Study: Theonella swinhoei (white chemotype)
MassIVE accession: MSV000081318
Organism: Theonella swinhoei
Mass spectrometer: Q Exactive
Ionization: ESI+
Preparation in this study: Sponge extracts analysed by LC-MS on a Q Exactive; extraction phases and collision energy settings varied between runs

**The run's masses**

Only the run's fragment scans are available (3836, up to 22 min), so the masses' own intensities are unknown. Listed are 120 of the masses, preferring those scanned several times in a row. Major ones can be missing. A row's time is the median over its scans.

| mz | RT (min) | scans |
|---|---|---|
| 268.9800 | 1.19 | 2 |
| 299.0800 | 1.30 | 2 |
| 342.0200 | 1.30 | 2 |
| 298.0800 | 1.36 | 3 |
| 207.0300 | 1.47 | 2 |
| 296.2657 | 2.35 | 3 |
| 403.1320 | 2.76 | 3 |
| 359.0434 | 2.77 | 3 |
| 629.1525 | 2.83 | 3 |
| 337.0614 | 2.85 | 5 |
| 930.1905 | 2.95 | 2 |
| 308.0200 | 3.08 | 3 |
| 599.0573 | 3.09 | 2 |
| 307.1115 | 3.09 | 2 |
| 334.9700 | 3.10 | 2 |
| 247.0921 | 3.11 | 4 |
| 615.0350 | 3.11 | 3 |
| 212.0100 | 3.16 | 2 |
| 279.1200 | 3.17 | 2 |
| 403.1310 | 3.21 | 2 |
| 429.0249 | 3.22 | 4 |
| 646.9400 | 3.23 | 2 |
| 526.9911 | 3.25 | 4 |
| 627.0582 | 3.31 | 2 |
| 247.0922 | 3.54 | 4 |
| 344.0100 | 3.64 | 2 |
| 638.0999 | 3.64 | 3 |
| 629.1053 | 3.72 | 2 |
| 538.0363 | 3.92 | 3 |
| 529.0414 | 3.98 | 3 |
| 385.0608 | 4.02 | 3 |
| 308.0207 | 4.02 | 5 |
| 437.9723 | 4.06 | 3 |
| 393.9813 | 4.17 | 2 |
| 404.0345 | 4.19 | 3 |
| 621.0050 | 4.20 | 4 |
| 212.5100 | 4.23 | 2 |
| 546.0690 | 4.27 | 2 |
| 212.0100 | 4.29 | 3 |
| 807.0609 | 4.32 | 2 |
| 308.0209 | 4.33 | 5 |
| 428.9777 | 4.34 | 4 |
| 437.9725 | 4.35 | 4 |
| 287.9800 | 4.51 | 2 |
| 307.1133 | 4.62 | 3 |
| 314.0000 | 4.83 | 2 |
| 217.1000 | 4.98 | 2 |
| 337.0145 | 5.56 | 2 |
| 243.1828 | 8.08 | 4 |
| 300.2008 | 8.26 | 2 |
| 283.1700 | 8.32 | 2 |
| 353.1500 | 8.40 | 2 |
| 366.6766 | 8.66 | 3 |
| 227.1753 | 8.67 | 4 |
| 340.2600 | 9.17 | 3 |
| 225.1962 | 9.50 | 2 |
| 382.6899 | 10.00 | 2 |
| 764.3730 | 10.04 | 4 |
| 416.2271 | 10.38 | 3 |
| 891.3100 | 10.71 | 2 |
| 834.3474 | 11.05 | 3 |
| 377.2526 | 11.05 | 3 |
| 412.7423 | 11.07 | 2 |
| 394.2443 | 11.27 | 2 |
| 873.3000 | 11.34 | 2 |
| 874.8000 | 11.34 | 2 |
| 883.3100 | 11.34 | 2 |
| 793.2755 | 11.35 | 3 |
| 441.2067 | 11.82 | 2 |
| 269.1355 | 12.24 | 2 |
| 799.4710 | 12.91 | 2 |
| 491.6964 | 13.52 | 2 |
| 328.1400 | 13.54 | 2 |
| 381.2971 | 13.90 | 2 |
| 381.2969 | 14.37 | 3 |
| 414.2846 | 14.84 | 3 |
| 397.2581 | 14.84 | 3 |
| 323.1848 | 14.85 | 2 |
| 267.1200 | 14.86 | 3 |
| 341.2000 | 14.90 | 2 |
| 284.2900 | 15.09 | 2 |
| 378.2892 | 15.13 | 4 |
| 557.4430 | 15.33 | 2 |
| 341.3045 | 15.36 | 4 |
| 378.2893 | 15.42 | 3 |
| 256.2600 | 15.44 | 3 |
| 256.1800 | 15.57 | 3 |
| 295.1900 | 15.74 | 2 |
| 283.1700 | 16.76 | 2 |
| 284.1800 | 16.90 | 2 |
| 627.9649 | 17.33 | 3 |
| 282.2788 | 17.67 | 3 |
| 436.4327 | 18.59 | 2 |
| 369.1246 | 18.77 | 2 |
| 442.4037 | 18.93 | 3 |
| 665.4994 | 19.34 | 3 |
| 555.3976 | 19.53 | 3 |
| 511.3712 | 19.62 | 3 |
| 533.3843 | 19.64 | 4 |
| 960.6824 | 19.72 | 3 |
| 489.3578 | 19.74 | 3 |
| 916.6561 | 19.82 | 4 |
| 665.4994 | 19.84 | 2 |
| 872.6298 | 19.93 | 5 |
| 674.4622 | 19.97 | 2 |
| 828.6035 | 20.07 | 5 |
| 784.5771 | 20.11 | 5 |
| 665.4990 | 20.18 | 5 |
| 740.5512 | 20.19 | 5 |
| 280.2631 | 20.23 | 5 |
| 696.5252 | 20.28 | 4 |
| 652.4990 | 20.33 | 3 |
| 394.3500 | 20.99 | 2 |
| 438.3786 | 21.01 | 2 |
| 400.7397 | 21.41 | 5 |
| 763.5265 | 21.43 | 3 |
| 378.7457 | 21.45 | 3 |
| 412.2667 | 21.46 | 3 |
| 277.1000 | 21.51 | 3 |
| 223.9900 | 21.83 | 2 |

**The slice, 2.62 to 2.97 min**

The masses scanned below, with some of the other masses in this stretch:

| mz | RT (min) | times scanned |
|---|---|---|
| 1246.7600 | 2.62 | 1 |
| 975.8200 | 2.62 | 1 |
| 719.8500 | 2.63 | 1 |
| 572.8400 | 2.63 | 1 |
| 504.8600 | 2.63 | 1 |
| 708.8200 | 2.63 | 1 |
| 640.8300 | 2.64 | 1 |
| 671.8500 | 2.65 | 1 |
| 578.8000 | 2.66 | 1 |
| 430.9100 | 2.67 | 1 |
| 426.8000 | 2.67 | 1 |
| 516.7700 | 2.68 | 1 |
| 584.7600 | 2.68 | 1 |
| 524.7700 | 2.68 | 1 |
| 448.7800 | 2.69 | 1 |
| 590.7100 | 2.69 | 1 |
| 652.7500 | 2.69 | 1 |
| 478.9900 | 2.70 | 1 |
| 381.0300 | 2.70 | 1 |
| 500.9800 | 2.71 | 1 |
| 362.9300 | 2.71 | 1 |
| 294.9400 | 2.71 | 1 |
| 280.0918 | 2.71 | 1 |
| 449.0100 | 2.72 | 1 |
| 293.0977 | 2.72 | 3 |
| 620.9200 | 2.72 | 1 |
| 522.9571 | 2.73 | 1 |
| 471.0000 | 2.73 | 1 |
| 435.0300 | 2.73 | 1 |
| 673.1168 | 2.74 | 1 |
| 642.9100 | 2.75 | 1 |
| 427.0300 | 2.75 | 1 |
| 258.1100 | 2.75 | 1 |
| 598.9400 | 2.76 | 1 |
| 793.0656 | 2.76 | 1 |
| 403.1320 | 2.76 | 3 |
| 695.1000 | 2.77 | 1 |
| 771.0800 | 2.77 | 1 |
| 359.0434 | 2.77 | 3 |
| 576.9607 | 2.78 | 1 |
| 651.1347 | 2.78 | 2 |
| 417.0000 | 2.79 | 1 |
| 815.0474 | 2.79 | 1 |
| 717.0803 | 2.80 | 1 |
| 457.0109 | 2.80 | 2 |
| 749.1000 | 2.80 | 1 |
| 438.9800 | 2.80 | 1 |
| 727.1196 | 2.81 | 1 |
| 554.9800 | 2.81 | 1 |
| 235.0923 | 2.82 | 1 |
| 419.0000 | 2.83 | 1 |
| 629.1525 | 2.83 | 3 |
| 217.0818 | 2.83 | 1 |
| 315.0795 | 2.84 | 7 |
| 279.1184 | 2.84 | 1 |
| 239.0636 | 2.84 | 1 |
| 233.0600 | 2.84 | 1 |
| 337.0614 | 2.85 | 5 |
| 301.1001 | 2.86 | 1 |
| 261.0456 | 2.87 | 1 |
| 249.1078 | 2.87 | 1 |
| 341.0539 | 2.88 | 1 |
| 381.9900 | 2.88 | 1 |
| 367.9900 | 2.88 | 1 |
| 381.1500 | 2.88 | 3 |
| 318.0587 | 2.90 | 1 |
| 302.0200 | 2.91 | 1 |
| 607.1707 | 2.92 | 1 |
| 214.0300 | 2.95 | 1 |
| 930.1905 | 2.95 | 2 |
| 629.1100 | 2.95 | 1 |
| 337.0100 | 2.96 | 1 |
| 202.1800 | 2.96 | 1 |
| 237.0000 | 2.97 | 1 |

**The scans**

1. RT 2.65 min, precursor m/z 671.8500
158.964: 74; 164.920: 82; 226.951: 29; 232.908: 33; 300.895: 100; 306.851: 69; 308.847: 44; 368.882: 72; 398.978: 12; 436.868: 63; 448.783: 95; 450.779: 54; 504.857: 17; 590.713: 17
Likely inorganic or metal-containing ion.

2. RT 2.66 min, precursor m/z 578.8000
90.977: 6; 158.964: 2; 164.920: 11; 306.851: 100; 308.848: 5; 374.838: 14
Likely inorganic or metal-containing ion.

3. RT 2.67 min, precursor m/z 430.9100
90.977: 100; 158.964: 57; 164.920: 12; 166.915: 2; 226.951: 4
Likely salt cluster ion.

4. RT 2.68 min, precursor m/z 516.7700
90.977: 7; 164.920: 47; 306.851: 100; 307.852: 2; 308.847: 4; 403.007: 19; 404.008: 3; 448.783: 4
Likely inorganic or metal-containing ion.

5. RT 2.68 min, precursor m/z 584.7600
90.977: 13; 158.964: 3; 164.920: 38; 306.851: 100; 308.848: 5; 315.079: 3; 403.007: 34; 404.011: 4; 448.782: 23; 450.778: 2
Likely inorganic or metal-containing ion.

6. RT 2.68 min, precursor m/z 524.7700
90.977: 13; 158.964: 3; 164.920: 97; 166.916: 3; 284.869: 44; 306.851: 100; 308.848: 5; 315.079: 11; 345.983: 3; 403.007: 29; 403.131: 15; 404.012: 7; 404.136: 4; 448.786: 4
Likely inorganic or metal-containing ion.

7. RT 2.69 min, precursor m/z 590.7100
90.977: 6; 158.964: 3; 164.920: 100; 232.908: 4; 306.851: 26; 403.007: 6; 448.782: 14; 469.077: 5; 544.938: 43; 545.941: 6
Likely inorganic or metal-containing ion.

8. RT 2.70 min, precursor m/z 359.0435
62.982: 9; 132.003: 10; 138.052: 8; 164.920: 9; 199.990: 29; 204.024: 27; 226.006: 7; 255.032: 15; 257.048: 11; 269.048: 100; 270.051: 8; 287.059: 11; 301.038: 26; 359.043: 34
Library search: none. Candidate ion formulas, none certain: C14H15O9S+ 0.09.

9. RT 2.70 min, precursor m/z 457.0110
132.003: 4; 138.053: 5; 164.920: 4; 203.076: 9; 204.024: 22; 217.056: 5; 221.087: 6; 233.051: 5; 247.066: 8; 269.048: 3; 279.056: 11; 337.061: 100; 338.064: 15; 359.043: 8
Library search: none. Candidate ion formulas, none certain: C15H13N4O9S2+ 0.53. The first would be C15H12N4O9S2 as [M+H]+. If C15H13N4O9S2+: peaks explained: 337.061 C13H13N4O5S+, 279.056 C11H11N4O3S+, 247.066 C11H11N4OS+, 233.051 C10H9N4OS+, 204.024 C9H6N3OS+.

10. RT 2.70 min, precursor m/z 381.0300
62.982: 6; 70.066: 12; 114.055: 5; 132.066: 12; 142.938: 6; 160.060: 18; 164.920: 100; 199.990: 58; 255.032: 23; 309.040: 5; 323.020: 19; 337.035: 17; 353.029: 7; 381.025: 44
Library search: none. Formula: undetermined. Low-mass fragments fit 132.066 C5H10NO3+, 114.055 C5H8NO2+, 70.066 C4H8N+.

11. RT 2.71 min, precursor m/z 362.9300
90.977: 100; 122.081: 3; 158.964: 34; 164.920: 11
Likely salt cluster ion.

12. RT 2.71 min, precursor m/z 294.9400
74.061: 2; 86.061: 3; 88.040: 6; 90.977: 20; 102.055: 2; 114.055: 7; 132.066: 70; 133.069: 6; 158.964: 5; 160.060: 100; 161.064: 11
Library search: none. Formula: undetermined. Low-mass fragments fit 88.040 C3H6NO2+.

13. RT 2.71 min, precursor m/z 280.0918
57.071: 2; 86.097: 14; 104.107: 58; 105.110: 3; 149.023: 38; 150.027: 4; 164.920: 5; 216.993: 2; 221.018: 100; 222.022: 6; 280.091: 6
[M+Na]+ of C8H20NO6P: Glycero-3-phosphocholine, C[N+](C)(C)CCOP(=O)([O-])OCC(O)CO.

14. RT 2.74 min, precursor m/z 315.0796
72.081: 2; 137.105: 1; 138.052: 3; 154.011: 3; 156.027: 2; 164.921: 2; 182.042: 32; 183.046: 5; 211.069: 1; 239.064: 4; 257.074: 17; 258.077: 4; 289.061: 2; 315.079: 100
[M+Na]+ of C10H16N2O8: EDTA, O=C(O)CN(CCN(CC(=O)O)CC(=O)O)CC(=O)O. Likely class: Carboxylic acids and derivatives.
Possible structures for C10H16N2O8 [M+Na]+ (probability): EDTA, O=C(O)CN(CCN(CC(=O)O)CC(=O)O)CC(=O)O: 0.91 | something else: 0.09
Peaks: m/z 72.081 C4H10N+ | m/z 138.052 C5H9NNaO2+ (loss of C5H7NO6) | m/z 154.011 C4H5NNaO4+ (loss of C6H11NO4) | m/z 156.027 C4H7NNaO4+ (loss of C6H9NO4) | m/z 182.042 C6H9NNaO4+ (loss of C4H7NO4) | m/z 211.069 C7H12N2NaO4+ (loss of C3H4O4) | m/z 315.079 precursor

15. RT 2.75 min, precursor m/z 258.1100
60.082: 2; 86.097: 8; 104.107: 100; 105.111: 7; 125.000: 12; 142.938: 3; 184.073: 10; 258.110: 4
Comes out with scan 13, and the two masses fit one molecule, C8H20NO6P, as [M+Na]+ there and [M+H]+ here. Neutral formula C8H20NO6P ([M+H]+); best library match Glycero-3-phosphocholine, SMILES C[N+](C)(C)CCOP(=O)([O-])OCC(O)CO. Class: Glycerophospholipids.
Peaks: m/z 60.082 C3H10N+ (loss of C5H11O6P) | m/z 86.097 C5H12N+ (loss of C3H9O6P) | m/z 104.107 C5H14NO+ (loss of C3H7O5P) | m/z 125.000 C2H6O4P+ (loss of C6H15NO2) | m/z 184.073 C5H15NO4P+ (loss of C3H6O2) | m/z 258.110 precursor

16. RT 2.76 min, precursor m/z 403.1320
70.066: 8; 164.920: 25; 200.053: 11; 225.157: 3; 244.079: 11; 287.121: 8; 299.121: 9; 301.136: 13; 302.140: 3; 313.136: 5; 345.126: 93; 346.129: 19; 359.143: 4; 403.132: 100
The ion is C14H24N2NaO10+. Another ion of the same compound would help confirm this.

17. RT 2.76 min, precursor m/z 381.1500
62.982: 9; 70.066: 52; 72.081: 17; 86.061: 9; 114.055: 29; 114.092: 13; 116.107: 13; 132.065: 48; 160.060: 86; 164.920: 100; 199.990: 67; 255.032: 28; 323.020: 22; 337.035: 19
The ion is C14H25N2O10+. Likely class: Carboxylic acids and derivatives.
Peaks: m/z 70.066 C4H8N+ | m/z 72.081 C4H10N+ | m/z 86.061 C4H8NO+ | m/z 114.055 C5H8NO2+ | m/z 114.092 C6H12NO+ | m/z 116.107 C6H14NO+ | m/z 132.065 C5H10NO3+ | m/z 160.060 C6H10NO4+

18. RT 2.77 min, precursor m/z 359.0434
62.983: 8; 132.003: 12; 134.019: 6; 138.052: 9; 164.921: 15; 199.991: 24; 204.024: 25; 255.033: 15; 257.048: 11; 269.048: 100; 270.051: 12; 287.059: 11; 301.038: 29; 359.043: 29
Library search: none. Candidate ion formulas, none certain: C14H15O9S+ 0.14.

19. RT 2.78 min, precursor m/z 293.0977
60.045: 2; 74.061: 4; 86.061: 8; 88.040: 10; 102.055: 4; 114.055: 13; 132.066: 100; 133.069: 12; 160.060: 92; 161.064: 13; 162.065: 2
Neutral formula C10H16N2O8 ([M+H]+); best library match EDTA, SMILES O=C(O)CN(CCN(CC(=O)O)CC(=O)O)CC(=O)O. Belongs to Carboxylic acids and derivatives.
Peaks: m/z 60.045 C2H6NO+ | m/z 74.061 C3H8NO+ | m/z 86.061 C4H8NO+ | m/z 88.040 C3H6NO2+ | m/z 102.055 C4H8NO2+ (loss of C6H9NO6) | m/z 114.055 C5H8NO2+ (loss of C5H9NO6) | m/z 132.066 C5H10NO3+ (loss of C5H7NO5) | m/z 160.060 C6H10NO4+ (piece *CCN(CC(=O)O)CC(=O)O)

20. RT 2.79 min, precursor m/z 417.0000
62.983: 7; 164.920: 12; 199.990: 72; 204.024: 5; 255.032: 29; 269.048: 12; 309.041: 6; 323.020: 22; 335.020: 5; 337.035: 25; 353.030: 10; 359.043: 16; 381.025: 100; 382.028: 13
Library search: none. Candidate ion formulas, none certain: C19H15BrClN2O2+ 0.10. Mass differences fit HCl to 381.025, HPO3 to 337.035.

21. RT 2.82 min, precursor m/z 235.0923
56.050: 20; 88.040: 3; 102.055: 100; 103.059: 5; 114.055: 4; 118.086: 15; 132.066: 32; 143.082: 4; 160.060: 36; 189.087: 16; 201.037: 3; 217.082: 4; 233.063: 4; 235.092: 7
[M+H]+ of C8H14N2O6, probably Ethylenediaminetriacetic acid, O=C(O)CNCCN(CC(=O)O)CC(=O)O. Likely class: Carboxylic acids and derivatives.
Possible structures for C8H14N2O6 [M+H]+ (probability): Ethylenediaminetriacetic acid, O=C(O)CNCCN(CC(=O)O)CC(=O)O: 0.70 | something else: 0.30
Peaks: m/z 56.050 C3H6N+ (loss of C5H9NO6) | m/z 102.055 C4H8NO2+ (piece *CCNCC(=O)O) | m/z 118.086 C5H12NO2+ (loss of C3H3NO4) | m/z 132.066 C5H10NO3+ (loss of C3H5NO3) | m/z 160.060 C6H10NO4+ (piece *CCN(CC(=O)O)CC(=O)O) | m/z 189.087 C7H13N2O4+ (loss of CH2O2) | m/z 235.092 precursor

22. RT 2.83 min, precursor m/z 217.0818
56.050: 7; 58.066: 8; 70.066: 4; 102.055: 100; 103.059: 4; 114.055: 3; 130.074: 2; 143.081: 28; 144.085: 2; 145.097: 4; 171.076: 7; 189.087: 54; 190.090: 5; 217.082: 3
Ion C8H13N2O5+, likely [M+H]+ of C8H12N2O5; structure open. Likely class: Carboxylic acids and derivatives.
Possible structures (probability): 2-[4-(carboxymethyl)-3-oxopiperazin-1-yl]acetic acid, O=C(O)CN1CCN(CC(=O)O)C(=O)C1 as [M+H]+: 0.22 | Ethylenediaminetriacetic acid, O=C(O)CNCCN(CC(=O)O)CC(=O)O as [M+H-H2O]+: 0.11 | something else: 0.67
Peaks: m/z 56.050 C3H6N+ (loss of C5H7NO5) | m/z 58.066 C3H8N+ (loss of C5H5NO5) | m/z 70.066 C4H8N+ (loss of C4H5NO5) | m/z 102.055 C4H8NO2+ (loss of C4H5NO3) | m/z 143.081 C6H11N2O2+ (loss of C2H2O3) | m/z 145.097 C6H13N2O2+ (loss of C2O3) | m/z 171.076 C7H11N2O3+ (loss of CH2O2) | m/z 189.087 C7H13N2O4+ (loss of CO) | m/z 217.082 precursor

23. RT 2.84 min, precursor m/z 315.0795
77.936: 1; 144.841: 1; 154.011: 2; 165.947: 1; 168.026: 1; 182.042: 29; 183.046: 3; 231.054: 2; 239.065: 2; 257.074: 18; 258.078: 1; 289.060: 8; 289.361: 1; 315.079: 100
Ion formula probably C10H16N2NaO8+. Another ion of the same compound would help confirm this.
Peaks: m/z 154.011 C4H5NNaO4+ (loss of C6H11NO4) | m/z 182.042 C6H9NNaO4+ (loss of C4H7NO4) | m/z 239.065 C8H12N2NaO5+ (loss of C2H4O3) | m/z 315.079 precursor

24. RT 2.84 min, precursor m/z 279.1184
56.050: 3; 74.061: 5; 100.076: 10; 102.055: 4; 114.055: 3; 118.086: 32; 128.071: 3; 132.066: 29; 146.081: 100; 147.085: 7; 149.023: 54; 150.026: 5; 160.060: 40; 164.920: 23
[M+H]+ of C10H18N2O7, probably Hydroxyethylethylenediaminetriacetic acid, O=C(O)CN(CCO)CCN(CC(=O)O)CC(=O)O. Likely class: Carboxylic acids and derivatives.
Possible structures for C10H18N2O7 [M+H]+ (probability): Hydroxyethylethylenediaminetriacetic acid, O=C(O)CN(CCO)CCN(CC(=O)O)CC(=O)O: 0.78 | something else: 0.22
Peaks: m/z 74.061 C3H8NO+ | m/z 100.076 C5H10NO+ (loss of C5H9NO6) | m/z 118.086 C5H12NO2+ (loss of C5H7NO5) | m/z 132.066 C5H10NO3+ (piece *CN(CCO)CC(=O)O) | m/z 146.081 C6H12NO3+ (piece *CCN(CCO)CC(=O)O) | m/z 149.023 C8H5O3+ | m/z 160.060 C6H10NO4+ (piece *CCN(CC(=O)O)CC(=O)O)

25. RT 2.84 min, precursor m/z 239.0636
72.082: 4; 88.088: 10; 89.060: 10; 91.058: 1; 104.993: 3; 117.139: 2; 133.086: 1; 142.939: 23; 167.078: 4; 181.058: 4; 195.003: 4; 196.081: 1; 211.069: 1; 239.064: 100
Appears at about the same time as scan 22, and together they fit one molecule, C8H12N2O5, as [M+H]+ there and [M+Na]+ here. That would make the ion C8H12N2NaO5+.

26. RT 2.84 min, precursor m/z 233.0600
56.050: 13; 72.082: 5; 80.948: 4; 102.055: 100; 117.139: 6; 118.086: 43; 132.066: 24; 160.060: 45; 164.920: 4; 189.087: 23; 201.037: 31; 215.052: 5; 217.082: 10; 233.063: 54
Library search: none. Formula: undetermined. Low-mass fragments fit 132.066 C5H10NO3+, 118.086 C5H12NO2+, 102.055 C4H8NO2+.

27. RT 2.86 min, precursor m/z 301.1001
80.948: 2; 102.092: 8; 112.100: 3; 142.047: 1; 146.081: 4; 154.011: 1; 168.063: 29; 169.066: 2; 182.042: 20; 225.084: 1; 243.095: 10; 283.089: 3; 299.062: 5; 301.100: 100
Comes out with scan 24, and the two masses fit one molecule, C10H18N2O7, as [M+H]+ there and [M+Na]+ here. [M+Na]+ of C10H18N2O7; best candidate, uncertain: Hydroxyethylethylenediaminetriacetic acid, O=C(O)CN(CCO)CCN(CC(=O)O)CC(=O)O. Likely class: Carboxylic acids and derivatives.
Possible structures for C10H18N2O7 [M+Na]+ (probability): Hydroxyethylethylenediaminetriacetic acid, O=C(O)CN(CCO)CCN(CC(=O)O)CC(=O)O: 0.60 | O=CC(O)N(CCN(CCO)CC(=O)O)CC(=O)O: 0.09 | something else: 0.31
Peaks: m/z 102.092 C5H12NO+ (loss of C5H6NNaO6) | m/z 142.047 C4H9NNaO3+ (loss of C6H9NO4) | m/z 146.081 C6H12NO3+ (loss of C4H6NNaO4) | m/z 168.063 C6H11NNaO3+ (loss of C4H7NO4) | m/z 182.042 C6H9NNaO4+ (loss of C4H9NO3) | m/z 301.100 precursor

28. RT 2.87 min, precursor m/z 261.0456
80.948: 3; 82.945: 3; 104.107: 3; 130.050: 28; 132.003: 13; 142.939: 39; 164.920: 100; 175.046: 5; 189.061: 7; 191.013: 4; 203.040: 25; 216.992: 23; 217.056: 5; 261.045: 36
Elutes with scan 22, and together they fit one molecule, C8H12N2O5, as [M+H]+ there and [M+2Na-H]+ here. From this scan alone: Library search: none. Formula: undetermined. Mass differences fit C5H7NO3 to 132.003.

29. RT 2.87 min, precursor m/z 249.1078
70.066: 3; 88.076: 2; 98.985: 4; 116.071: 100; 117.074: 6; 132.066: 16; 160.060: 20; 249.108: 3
Ion C9H17N2O6+, likely [M+H]+ of C9H16N2O6; structure open. Likely class: Carboxylic acids and derivatives.
Possible structures for C9H16N2O6 [M+H]+ (probability): 2-[2-[bis(carboxymethyl)amino]ethyl-methylamino]acetic acid, CN(CCN(CC(=O)O)CC(=O)O)CC(=O)O: 0.49 | CC(NCCN(CC(=O)O)CC(=O)O)C(=O)O (in silico): 0.06 | something else: 0.45
Peaks: m/z 116.071 C5H10NO2+ (loss of C4H7NO4) | m/z 132.066 C5H10NO3+ (loss of C4H7NO3) | m/z 160.060 C6H10NO4+ (loss of C3H7NO2) | m/z 249.108 precursor

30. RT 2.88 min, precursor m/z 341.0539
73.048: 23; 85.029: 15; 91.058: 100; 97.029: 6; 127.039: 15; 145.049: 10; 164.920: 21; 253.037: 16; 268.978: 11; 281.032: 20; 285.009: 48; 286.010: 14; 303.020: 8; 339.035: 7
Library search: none. Formula: undetermined. Low-mass fragments fit 127.039 C6H7O3+, 97.029 C5H5O2+, 85.029 C4H5O2+.

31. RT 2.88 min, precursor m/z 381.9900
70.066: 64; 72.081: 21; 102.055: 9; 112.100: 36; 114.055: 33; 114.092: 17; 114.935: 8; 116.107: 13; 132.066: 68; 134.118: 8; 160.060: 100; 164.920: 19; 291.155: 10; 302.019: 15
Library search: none. Formula: undetermined. Low-mass fragments fit 134.118 C6H16NO2+, 132.066 C5H10NO3+, 116.107 C6H14NO+, 114.092 C6H12NO+, 114.055 C5H8NO2+, 102.055 C4H8NO2+, 72.081 C4H10N+, 70.066 C4H8N+. Often a marker: 70.066 (proline immonium); isomers are possible.

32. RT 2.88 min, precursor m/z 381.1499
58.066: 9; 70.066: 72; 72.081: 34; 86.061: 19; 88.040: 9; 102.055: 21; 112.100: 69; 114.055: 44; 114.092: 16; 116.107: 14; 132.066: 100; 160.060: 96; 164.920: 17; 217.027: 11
[M+H]+ of C14H24N2O10; best candidate, uncertain: EGTA, O=C(O)CN(CCOCCOCCN(CC(=O)O)CC(=O)O)CC(=O)O. Likely class: Carboxylic acids and derivatives.
Possible structures for C14H24N2O10 [M+H]+ (probability): EGTA, O=C(O)CN(CCOCCOCCN(CC(=O)O)CC(=O)O)CC(=O)O: 0.53 | CCN(CC(=O)O)C(OCCOC(C(=O)O)N(CC)CC(=O)O)C(=O)O: 0.05 | CC(OCCN(CC(=O)O)CC(=O)O)OCCN(CC(=O)O)CC(=O)O: 0.05 | C=C(OO)N(CCOCCOCCN(CC(=O)O)CC(=O)O)C(=C)OO: 0.03 | O=C(O)CN(CCN(CC(=O)OCCO)CC(=O)OCCO)CC(=O)O: 0.03 | something else: 0.31
Peaks: m/z 58.066 C3H8N+ | m/z 70.066 C4H8N+ | m/z 72.081 C4H10N+ | m/z 86.061 C4H8NO+ | m/z 88.040 C3H6NO2+ | m/z 102.055 C4H8NO2+ | m/z 114.055 C5H8NO2+ | m/z 114.092 C6H12NO+ | m/z 116.107 C6H14NO+ | m/z 132.066 C5H10NO3+ | m/z 160.060 C6H10NO4+

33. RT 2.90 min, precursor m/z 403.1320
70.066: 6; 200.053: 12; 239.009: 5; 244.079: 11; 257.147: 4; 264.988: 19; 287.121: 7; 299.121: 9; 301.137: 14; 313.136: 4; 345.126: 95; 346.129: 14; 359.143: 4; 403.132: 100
The ion is C14H24N2NaO10+. Another ion of the same compound would help confirm this.

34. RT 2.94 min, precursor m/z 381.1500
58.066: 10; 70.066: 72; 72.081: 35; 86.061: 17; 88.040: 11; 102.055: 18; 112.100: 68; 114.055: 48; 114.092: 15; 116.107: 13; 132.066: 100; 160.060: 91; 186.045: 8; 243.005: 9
[M+H]+ of C14H24N2O10; best candidate, uncertain: EGTA, O=C(O)CN(CCOCCOCCN(CC(=O)O)CC(=O)O)CC(=O)O. Likely class: Carboxylic acids and derivatives.
Possible structures for C14H24N2O10 [M+H]+ (probability): EGTA, O=C(O)CN(CCOCCOCCN(CC(=O)O)CC(=O)O)CC(=O)O: 0.53 | CCN(CC(=O)O)C(OCCOC(C(=O)O)N(CC)CC(=O)O)C(=O)O: 0.05 | CC(OCCN(CC(=O)O)CC(=O)O)OCCN(CC(=O)O)CC(=O)O: 0.05 | C=C(OO)N(CCOCCOCCN(CC(=O)O)CC(=O)O)C(=C)OO: 0.03 | O=C(O)CN(CCN(CC(=O)OCCO)CC(=O)OCCO)CC(=O)O: 0.03 | something else: 0.31
Peaks: m/z 58.066 C3H8N+ | m/z 70.066 C4H8N+ | m/z 72.081 C4H10N+ | m/z 86.061 C4H8NO+ | m/z 88.040 C3H6NO2+ | m/z 102.055 C4H8NO2+ | m/z 114.055 C5H8NO2+ | m/z 114.092 C6H12NO+ | m/z 116.107 C6H14NO+ | m/z 132.066 C5H10NO3+ | m/z 160.060 C6H10NO4+

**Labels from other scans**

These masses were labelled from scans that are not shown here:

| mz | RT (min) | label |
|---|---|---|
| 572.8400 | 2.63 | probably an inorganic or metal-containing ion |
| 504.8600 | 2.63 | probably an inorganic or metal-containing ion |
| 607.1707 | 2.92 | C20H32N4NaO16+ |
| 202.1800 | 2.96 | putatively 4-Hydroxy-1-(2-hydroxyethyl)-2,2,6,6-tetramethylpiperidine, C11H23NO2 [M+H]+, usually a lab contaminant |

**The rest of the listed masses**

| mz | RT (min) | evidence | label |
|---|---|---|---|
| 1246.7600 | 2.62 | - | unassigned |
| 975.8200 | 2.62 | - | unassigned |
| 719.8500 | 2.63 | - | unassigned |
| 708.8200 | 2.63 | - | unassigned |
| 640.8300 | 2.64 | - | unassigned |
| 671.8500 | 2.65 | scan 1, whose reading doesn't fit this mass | unassigned |
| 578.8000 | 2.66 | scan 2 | probably an inorganic or metal-containing ion |
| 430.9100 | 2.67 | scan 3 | probably a salt cluster ion |
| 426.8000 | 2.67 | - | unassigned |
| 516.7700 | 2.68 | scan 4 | probably an inorganic or metal-containing ion |
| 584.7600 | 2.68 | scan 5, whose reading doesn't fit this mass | unassigned |
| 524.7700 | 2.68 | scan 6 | probably an inorganic or metal-containing ion |
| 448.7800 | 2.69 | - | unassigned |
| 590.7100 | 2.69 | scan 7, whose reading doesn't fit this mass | unassigned |
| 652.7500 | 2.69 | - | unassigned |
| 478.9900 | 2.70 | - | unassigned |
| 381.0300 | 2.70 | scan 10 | unassigned |
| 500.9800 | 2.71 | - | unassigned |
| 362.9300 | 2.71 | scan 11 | probably a salt cluster ion |
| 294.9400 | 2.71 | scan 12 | unassigned |
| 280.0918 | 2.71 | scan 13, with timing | probably [M+Na]+ of the molecule that gives 258.1100 (putatively Glycero-3-phosphocholine) |
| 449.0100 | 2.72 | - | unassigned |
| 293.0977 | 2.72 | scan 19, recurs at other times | putatively EDTA, C10H16N2O8 [M+H]+, usually a lab contaminant (perhaps background, or a peak's tail) |
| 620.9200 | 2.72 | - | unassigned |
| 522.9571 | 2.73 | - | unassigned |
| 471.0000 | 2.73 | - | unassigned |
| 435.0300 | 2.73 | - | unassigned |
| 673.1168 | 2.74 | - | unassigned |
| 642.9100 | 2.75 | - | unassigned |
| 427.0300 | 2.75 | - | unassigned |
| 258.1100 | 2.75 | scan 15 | putatively Glycero-3-phosphocholine, C8H20NO6P [M+H]+ |
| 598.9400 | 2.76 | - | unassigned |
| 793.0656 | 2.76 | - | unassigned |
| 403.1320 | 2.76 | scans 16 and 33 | probably C14H24N2NaO10+ |
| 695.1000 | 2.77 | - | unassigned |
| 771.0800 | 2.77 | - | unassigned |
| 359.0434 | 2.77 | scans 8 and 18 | unassigned |
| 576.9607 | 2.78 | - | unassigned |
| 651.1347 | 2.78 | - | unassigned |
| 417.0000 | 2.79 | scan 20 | unassigned |
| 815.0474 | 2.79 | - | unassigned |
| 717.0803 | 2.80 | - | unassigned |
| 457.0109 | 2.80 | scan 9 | unassigned |
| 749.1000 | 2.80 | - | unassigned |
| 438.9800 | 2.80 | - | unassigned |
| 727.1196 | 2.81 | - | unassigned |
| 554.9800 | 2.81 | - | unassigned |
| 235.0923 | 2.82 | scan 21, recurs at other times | likely Ethylenediaminetriacetic acid, C8H14N2O6 [M+H]+ (perhaps background, or a peak's tail) |
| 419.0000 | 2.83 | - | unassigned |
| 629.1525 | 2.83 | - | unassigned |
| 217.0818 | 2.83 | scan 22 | probably C8H12N2O5 [M+H]+ |
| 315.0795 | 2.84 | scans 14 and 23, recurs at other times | EDTA, C10H16N2O8 [M+Na]+, usually a lab contaminant (perhaps background, or a peak's tail) |
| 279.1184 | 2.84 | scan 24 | likely Hydroxyethylethylenediaminetriacetic acid, C10H18N2O7 [M+H]+, usually a lab contaminant |
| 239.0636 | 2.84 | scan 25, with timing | probably [M+Na]+ of the molecule that gives 217.0818 (C8H12N2O5) |
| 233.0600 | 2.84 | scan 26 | unassigned |
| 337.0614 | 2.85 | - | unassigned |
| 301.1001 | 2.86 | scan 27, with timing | probably [M+Na]+ of the molecule that gives 279.1184 (likely Hydroxyethylethylenediaminetriacetic acid), usually a lab contaminant |
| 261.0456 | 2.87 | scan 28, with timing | probably [M+2Na-H]+ of the molecule that gives 217.0818 (C8H12N2O5) |
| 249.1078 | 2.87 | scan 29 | probably C9H16N2O6 [M+H]+ |
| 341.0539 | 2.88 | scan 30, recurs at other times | unassigned (perhaps background, or a peak's tail) |
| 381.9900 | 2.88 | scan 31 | unassigned |
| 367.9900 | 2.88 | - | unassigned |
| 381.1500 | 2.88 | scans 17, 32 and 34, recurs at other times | tentatively EGTA, C14H24N2O10 [M+H]+, usually a lab contaminant (perhaps background, or a peak's tail) |
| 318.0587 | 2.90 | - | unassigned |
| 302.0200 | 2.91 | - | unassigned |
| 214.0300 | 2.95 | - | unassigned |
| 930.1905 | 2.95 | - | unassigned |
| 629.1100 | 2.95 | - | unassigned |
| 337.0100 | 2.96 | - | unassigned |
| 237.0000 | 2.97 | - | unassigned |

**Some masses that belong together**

- At 2.75 min, 2 masses probably come from one molecule, putatively Glycero-3-phosphocholine (C8H20NO6P): 258.1100 [M+H]+ and 280.0918 [M+Na]+.
- At 2.83 min, 3 masses probably come from one molecule, C8H12N2O5: 217.0818 [M+H]+, 239.0636 [M+Na]+ and 261.0456 [M+2Na-H]+.
- At 2.84 min, 2 masses probably come from one molecule, likely Hydroxyethylethylenediaminetriacetic acid (C10H18N2O7), usually a lab contaminant: 279.1184 [M+H]+ and 301.1001 [M+Na]+.